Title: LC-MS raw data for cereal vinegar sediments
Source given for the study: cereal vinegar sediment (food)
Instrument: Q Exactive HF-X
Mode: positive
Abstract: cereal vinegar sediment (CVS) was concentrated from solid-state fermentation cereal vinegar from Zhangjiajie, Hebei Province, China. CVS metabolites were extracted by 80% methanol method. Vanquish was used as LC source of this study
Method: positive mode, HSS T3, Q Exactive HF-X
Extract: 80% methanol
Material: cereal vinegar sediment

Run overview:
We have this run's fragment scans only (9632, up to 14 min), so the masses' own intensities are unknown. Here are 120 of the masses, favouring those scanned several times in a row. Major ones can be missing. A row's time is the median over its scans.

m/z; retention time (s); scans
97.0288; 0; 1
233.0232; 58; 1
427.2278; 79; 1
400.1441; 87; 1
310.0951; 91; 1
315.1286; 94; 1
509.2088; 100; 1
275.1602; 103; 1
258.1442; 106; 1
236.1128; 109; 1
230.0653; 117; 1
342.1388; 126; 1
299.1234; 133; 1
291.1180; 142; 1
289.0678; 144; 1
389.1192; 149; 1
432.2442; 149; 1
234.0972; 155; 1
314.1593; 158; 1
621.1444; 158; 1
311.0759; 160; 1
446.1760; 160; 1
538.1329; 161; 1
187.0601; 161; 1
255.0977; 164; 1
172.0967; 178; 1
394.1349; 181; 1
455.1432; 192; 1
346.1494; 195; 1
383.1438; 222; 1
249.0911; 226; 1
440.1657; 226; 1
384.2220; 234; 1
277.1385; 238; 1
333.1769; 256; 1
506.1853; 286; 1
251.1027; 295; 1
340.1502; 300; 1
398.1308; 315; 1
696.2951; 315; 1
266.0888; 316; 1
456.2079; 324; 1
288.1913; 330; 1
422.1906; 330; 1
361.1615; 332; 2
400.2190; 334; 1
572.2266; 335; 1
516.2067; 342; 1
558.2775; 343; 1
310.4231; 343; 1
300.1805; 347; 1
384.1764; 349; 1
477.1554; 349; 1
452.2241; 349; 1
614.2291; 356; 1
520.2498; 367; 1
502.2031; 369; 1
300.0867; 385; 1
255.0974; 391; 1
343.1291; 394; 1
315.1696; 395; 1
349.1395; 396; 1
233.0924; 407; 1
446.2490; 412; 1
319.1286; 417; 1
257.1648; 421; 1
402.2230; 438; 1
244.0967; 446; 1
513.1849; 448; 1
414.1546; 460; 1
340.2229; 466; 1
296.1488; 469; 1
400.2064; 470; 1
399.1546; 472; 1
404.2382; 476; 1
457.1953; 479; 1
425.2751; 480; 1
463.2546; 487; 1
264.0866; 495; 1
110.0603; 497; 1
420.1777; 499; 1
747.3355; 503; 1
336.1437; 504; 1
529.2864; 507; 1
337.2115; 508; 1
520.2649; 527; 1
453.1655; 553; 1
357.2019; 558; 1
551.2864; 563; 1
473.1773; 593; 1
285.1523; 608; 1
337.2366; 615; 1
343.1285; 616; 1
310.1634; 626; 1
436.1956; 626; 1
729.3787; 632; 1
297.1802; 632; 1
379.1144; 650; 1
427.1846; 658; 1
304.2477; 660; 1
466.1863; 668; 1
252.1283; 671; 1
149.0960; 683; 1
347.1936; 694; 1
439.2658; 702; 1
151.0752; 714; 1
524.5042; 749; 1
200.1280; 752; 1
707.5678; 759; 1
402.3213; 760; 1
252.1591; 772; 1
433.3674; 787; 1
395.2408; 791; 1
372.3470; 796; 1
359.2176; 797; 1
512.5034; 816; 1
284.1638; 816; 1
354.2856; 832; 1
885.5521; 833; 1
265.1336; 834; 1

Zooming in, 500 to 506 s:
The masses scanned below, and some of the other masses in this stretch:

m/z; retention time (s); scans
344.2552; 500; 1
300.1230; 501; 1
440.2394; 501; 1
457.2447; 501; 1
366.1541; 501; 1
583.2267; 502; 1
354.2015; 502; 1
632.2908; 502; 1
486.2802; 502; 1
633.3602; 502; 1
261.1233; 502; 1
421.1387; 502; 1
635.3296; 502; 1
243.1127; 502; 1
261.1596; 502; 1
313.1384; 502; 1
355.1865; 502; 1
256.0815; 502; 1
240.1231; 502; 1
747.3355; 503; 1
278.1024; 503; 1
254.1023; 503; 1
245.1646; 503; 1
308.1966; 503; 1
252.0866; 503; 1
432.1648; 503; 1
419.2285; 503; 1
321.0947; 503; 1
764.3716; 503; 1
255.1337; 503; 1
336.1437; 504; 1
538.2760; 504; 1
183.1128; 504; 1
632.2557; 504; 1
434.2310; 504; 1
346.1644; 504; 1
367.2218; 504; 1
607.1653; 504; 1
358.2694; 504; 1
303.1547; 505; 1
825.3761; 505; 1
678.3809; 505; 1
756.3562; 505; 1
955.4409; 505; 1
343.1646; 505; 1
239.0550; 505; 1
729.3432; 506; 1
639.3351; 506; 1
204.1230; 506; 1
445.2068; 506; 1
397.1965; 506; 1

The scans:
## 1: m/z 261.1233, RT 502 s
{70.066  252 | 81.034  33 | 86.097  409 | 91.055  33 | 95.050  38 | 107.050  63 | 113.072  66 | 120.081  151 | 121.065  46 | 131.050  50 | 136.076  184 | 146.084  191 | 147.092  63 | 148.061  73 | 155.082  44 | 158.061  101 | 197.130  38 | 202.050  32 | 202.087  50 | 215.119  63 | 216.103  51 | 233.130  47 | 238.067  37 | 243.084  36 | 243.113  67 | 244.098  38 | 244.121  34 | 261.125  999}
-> Ion formula C14H17N2O3+; adduct and structure open. Likely class: Carboxylic acids and derivatives.
Peaks:
  70.066: C4H8N+
  81.034: C5H5O+
  86.097: C5H12N+
  91.055: C7H7+
  95.050: C6H7O+
  107.050: C7H7O+
  113.072: C5H9N2O+
  120.081: C8H10N+
  121.065: C8H9O+
  131.050: C9H7O+
  136.076: C8H10NO+
  146.084: C9H10N2+•
  147.092: C9H11N2+
  155.082: C7H11N2O2+
  158.061: C10H8NO+
  202.050: C11H8NO3+
  202.087: C12H12NO2+
  215.119: C13H15N2O+
  216.103: C13H14NO2+
  233.130: C13H17N2O2+
  243.113: C14H15N2O2+
  244.098: C14H14NO3+
  261.125: C14H17N2O3+ (precursor)

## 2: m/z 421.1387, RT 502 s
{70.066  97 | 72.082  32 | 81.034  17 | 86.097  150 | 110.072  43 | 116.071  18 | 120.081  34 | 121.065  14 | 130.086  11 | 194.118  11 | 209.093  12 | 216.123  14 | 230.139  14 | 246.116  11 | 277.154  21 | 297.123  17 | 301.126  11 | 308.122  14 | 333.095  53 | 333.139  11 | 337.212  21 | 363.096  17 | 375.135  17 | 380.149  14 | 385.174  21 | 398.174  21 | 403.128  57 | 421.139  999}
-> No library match. No formula scored well. Losses from the precursor: CH2O2 to 375.135. By mass alone: 130.086 C6H12NO2+, 121.065 C8H9O+, 120.081 C8H10N+, 116.071 C5H10NO2+, 110.072 C5H8N3+, 86.097 C5H12N+, 81.034 C5H5O+, 72.082 C4H10N+. Possible markers: 120.081 (phenylalanine immonium), 110.072 (histidine immonium), 86.097 (leucine or isoleucine immonium).

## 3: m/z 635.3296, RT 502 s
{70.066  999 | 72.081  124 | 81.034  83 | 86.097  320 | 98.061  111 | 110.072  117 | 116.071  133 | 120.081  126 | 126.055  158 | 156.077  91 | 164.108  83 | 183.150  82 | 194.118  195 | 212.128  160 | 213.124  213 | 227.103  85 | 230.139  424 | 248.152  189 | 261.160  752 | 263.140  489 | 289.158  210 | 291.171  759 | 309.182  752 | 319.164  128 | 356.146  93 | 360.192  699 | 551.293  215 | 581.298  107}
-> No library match. No formula scored well. By mass alone: 164.108 C10H14NO+, 126.055 C6H8NO2+, 120.081 C8H10N+, 116.071 C5H10NO2+, 110.072 C5H8N3+, 98.061 C5H8NO+, 86.097 C5H12N+, 81.034 C5H5O+, 72.081 C4H10N+, 70.066 C4H8N+. Possible markers: 86.097 (leucine or isoleucine immonium), 70.066 (proline immonium).

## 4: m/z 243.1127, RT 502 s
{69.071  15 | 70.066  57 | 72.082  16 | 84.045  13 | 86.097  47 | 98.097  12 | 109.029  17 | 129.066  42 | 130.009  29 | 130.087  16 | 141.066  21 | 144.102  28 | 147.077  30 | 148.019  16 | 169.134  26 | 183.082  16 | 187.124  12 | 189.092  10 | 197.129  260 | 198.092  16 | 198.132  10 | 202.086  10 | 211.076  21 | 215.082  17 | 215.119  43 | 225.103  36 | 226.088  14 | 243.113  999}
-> Likely formula C14H14N2O2 ([M+H]+, ion C14H15N2O2+).

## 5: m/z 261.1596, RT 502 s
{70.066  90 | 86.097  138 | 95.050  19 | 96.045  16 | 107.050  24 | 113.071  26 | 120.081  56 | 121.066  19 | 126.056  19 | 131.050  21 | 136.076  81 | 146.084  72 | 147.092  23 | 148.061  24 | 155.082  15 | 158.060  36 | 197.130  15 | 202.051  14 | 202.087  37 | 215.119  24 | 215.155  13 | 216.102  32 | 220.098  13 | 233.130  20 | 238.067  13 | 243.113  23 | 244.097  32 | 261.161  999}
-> Best ion formula, uncertain: C15H21N2O2+.
Peaks:
  70.066: C4H8N+
  86.097: C5H12N+
  95.050: C6H7O+
  96.045: C5H6NO+
  107.050: C7H7O+
  113.071: C5H9N2O+
  120.081: C8H10N+
  121.066: C8H9O+
  126.056: C6H8NO2+
  131.050: C9H7O+
  136.076: C8H10NO+
  146.084: C9H10N2+•
  147.092: C9H11N2+
  155.082: C7H11N2O2+
  158.060: C10H8NO+
  197.130: C10H17N2O2+
  202.087: C12H12NO2+
  215.119: C13H15N2O+
  215.155: C14H19N2+
  216.102: C13H14NO2+
  233.130: C13H17N2O2+
  261.161: C15H21N2O2+ (precursor)

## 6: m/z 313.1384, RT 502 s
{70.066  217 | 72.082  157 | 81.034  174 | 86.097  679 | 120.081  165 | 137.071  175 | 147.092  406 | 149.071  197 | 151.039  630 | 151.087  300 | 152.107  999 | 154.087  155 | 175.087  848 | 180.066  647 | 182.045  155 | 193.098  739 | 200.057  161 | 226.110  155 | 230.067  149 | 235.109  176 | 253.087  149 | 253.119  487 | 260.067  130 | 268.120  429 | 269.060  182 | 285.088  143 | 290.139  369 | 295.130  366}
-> Best ion formula, uncertain: C14H21N2O6+.
Peaks:
  70.066: C4H8N+
  72.082: C4H10N+
  81.034: C5H5O+
  86.097: C5H12N+
  120.081: C8H10N+
  137.071: C7H9N2O+
  147.092: C9H11N2+
  149.071: C8H9N2O+
  151.039: C8H7O3+
  151.087: C8H11N2O+
  152.107: C9H14NO+
  154.087: C8H12NO2+
  175.087: C10H11N2O+
  180.066: C9H10NO3+
  182.045: C8H8NO4+
  193.098: C10H13N2O2+
  200.057: C8H10NO5+
  230.067: C9H12NO6+
  235.109: C12H15N2O3+
  253.119: C12H17N2O4+
  268.120: C13H18NO5+
  295.130: C14H19N2O5+

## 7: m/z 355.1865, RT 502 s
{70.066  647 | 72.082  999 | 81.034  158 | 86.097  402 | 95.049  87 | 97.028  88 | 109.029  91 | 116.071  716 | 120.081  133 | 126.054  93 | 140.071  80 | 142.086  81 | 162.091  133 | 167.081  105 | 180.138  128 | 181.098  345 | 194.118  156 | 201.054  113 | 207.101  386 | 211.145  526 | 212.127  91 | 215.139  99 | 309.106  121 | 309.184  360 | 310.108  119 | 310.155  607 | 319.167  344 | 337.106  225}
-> Likely formula C17H26N2O6 ([M+H]+, ion C17H27N2O6+).
Peaks:
  70.066: C4H8N+
  72.082: C4H10N+
  81.034: C5H5O+
  86.097: C5H12N+
  95.049: C6H7O+
  97.028: C5H5O2+
  109.029: C6H5O2+
  116.071: C5H10NO2+
  120.081: C8H10N+
  140.071: C7H10NO2+
  167.081: C8H11N2O2+
  181.098: C9H13N2O2+
  194.118: C11H16NO2+
  211.145: C11H19N2O2+
  319.167: C17H23N2O4+

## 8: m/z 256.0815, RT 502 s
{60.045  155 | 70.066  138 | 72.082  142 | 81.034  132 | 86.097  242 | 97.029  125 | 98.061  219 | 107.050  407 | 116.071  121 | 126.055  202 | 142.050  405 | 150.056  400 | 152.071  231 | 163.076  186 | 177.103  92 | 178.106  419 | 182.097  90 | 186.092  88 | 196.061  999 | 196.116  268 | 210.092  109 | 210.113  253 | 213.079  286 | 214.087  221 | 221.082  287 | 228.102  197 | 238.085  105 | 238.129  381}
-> Likely formula C11H13NO6 ([M+H]+, ion C11H14NO6+).
Peaks:
  60.045: C2H6NO+
  70.066: C4H8N+
  72.082: C4H10N+
  81.034: C5H5O+
  97.029: C5H5O2+
  98.061: C5H8NO+
  107.050: C7H7O+
  116.071: C5H10NO2+
  126.055: C6H8NO2+
  142.050: C6H8NO3+
  150.056: C8H8NO2+
  152.071: C8H10NO2+
  163.076: C10H11O2+
  196.061: C9H10NO4+

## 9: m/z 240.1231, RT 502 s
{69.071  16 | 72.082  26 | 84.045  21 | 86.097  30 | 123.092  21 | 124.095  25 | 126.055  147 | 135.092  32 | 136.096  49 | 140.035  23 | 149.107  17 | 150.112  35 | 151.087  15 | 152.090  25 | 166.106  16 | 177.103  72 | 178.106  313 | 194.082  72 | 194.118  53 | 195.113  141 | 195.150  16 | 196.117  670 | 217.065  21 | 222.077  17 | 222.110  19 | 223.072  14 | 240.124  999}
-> Best ion formula, uncertain: C12H18NO4+.

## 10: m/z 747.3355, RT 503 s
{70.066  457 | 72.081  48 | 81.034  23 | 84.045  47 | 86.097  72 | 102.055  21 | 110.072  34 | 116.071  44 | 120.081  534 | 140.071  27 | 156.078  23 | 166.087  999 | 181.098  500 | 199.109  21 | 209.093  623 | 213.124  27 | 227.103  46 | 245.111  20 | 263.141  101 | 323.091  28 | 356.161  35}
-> Best ion formula, uncertain: C38H47N6O10+.
Candidates for C19H23N3O5 [2M+H]+, with the chance of each:
  O=C1CCC(C(=O)NC(Cc2ccccc2)C(=O)N2CCCC2C(=O)O)N1, p=0.07
  O=C1CCC(C(=O)N2CCCC2C(=O)NC(Cc2ccccc2)C(=O)O)N1 (in silico), p=0.03
  other, p=0.90
Peaks:
  70.066: C4H8N+
  72.081: C4H10N+
  84.045: C4H6NO+
  86.097: C5H12N+
  116.071: C5H10NO2+
  120.081: C8H10N+
  166.087: C9H12NO2+
  181.098: C9H13N2O2+
  209.093: C10H13N2O3+
  227.103: C10H15N2O4+
  263.141: C14H19N2O3+

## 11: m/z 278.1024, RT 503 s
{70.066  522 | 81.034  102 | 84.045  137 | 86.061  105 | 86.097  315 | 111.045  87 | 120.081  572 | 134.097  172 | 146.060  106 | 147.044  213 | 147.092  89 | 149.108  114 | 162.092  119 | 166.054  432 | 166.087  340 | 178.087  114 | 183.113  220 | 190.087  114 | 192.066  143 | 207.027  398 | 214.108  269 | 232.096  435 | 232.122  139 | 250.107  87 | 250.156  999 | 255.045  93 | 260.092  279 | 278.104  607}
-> Ion formula C14H16NO5+; adduct and structure open. A better scan would help confirm this.

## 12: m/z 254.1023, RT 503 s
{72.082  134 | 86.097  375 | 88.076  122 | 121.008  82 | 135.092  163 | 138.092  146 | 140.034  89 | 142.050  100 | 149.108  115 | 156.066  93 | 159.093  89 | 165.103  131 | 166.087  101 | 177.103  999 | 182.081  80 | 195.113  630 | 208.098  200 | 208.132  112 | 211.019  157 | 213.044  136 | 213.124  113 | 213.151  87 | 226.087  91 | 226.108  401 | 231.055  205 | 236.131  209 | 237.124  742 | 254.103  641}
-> Best ion formula, uncertain: C12H16NO5+. A better scan would help confirm this. Some main peaks are unassigned, so the spectrum may be mixed.

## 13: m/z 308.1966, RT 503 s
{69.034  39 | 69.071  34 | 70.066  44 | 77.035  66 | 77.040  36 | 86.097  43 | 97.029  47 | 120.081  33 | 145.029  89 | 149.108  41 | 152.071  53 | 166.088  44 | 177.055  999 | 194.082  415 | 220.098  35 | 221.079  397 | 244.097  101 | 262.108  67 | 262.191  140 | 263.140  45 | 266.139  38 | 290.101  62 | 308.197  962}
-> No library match. No formula scored well. Losses from the precursor: CH2O2 to 262.191. By mass alone: 152.071 C8H10NO2+.

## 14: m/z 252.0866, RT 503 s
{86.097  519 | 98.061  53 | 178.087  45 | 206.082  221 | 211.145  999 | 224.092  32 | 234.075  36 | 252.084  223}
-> Best ion formula, uncertain: C12H14NO5+. This ion alone may not settle the call. Some main peaks are unassigned, so the spectrum may be mixed.

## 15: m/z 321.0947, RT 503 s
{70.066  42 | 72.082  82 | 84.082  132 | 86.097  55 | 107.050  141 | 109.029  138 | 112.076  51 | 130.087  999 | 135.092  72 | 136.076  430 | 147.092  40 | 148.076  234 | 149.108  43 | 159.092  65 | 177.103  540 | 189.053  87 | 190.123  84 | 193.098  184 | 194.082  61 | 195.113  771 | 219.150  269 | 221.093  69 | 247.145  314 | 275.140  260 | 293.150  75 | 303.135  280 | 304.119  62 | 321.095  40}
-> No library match. No formula scored well. By mass alone: 159.092 C10H11N2+, 136.076 C8H10NO+, 135.092 C8H11N2+, 130.087 C6H12NO2+, 112.076 C6H10NO+, 109.029 C6H5O2+, 107.050 C7H7O+, 86.097 C5H12N+, 84.082 C5H10N+, 72.082 C4H10N+. Possible markers: 136.076 (tyrosine immonium).

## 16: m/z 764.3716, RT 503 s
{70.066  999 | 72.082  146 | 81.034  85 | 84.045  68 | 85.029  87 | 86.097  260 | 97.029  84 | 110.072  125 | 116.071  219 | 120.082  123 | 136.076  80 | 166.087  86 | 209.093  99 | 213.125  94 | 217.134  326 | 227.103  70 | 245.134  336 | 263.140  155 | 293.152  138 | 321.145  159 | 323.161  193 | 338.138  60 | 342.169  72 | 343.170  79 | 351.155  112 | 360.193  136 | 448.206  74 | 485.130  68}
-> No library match. No formula scored well. By mass alone: 136.076 C8H10NO+, 120.082 C8H10N+, 116.071 C5H10NO2+, 110.072 C5H8N3+, 97.029 C5H5O2+, 85.029 C4H5O2+, 81.034 C5H5O+, 72.082 C4H10N+, 70.066 C4H8N+. Possible markers: 70.066 (proline immonium).

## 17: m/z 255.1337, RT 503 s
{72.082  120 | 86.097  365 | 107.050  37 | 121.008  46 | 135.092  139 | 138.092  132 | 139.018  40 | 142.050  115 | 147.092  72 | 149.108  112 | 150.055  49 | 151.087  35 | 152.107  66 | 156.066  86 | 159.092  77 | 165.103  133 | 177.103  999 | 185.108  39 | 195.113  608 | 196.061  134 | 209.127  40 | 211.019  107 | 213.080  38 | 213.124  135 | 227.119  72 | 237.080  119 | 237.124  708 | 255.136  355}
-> Likely formula C12H18N2O4 ([M+H]+, ion C12H19N2O4+).
Peaks:
  72.082: C4H10N+
  86.097: C5H12N+
  135.092: C8H11N2+
  138.092: C8H12NO+
  142.050: C6H8NO3+
  147.092: C9H11N2+
  149.108: C9H13N2+
  150.055: C8H8NO2+
  152.107: C9H14NO+
  156.066: C7H10NO3+
  159.092: C10H11N2+
  165.103: C9H13N2O+
  177.103: C10H13N2O+
  195.113: C10H15N2O2+
  196.061: C9H10NO4+
  213.124: C10H17N2O3+
  237.124: C12H17N2O3+
  255.136: C12H19N2O4+ (precursor)

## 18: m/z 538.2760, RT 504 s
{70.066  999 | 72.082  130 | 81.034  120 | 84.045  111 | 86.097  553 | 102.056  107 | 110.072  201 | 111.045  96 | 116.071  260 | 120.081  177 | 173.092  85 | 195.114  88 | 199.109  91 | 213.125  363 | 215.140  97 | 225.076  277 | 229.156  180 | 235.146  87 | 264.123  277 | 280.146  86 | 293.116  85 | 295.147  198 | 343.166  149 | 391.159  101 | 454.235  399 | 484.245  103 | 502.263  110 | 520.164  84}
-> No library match. Ranked ion formulas (unconfirmed): C26H40N3O9+ 0.34. By mass alone: 173.092 C7H13N2O3+, 120.081 C8H10N+, 116.071 C5H10NO2+, 111.045 C6H7O2+, 110.072 C5H8N3+, 102.056 C4H8NO2+, 86.097 C5H12N+, 84.045 C4H6NO+, 81.034 C5H5O+, 70.066 C4H8N+. Possible markers: 120.081 (phenylalanine immonium), 110.072 (histidine immonium), 86.097 (leucine or isoleucine immonium).

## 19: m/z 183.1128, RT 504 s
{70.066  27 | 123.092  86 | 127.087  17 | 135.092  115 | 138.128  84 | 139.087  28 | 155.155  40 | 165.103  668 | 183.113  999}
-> Ion formula C9H15N2O2+; adduct and structure open.
Peaks:
  70.066: C4H8N+
  123.092: C7H11N2+
  135.092: C8H11N2+
  139.087: C7H11N2O+
  165.103: C9H13N2O+
  183.113: C9H15N2O2+ (precursor)

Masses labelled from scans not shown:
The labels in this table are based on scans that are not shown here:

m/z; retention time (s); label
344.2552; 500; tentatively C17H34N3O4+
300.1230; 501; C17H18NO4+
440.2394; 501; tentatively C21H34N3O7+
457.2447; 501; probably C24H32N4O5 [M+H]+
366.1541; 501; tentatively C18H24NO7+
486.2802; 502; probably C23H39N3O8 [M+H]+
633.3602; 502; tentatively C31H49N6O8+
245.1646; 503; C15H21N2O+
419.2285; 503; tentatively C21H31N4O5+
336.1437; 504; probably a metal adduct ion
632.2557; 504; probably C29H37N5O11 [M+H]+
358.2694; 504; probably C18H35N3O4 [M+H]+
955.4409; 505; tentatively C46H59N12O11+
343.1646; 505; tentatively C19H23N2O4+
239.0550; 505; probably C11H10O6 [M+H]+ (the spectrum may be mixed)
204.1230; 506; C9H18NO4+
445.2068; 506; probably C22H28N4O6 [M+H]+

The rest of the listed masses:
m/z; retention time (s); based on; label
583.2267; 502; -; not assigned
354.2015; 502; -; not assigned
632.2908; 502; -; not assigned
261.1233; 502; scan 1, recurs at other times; C14H17N2O3+ (perhaps background, or a peak's tail)
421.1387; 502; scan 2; not assigned
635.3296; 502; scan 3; not assigned
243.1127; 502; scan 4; probably C14H14N2O2 [M+H]+
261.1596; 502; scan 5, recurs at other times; tentatively C15H21N2O2+ (perhaps background, or a peak's tail)
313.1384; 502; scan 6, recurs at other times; tentatively C14H21N2O6+ (perhaps background, or a peak's tail)
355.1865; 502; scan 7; probably C17H26N2O6 [M+H]+
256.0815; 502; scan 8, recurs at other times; probably C11H13NO6 [M+H]+ (perhaps background, or a peak's tail)
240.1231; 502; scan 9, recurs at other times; tentatively C12H18NO4+ (perhaps background, or a peak's tail)
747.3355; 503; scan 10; tentatively C38H47N6O10+
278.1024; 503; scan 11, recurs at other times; probably C14H16NO5+ (perhaps background, or a peak's tail)
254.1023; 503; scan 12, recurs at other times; tentatively C12H16NO5+ (the spectrum may be mixed) (perhaps background, or a peak's tail)
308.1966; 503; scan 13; not assigned
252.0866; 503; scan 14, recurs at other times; tentatively C12H14NO5+ (the spectrum may be mixed) (perhaps background, or a peak's tail)
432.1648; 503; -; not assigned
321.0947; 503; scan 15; not assigned
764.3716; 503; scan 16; not assigned
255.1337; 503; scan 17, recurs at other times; probably C12H18N2O4 [M+H]+ (perhaps background, or a peak's tail)
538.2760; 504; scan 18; not assigned
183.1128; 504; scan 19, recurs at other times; C9H15N2O2+ (perhaps background, or a peak's tail)
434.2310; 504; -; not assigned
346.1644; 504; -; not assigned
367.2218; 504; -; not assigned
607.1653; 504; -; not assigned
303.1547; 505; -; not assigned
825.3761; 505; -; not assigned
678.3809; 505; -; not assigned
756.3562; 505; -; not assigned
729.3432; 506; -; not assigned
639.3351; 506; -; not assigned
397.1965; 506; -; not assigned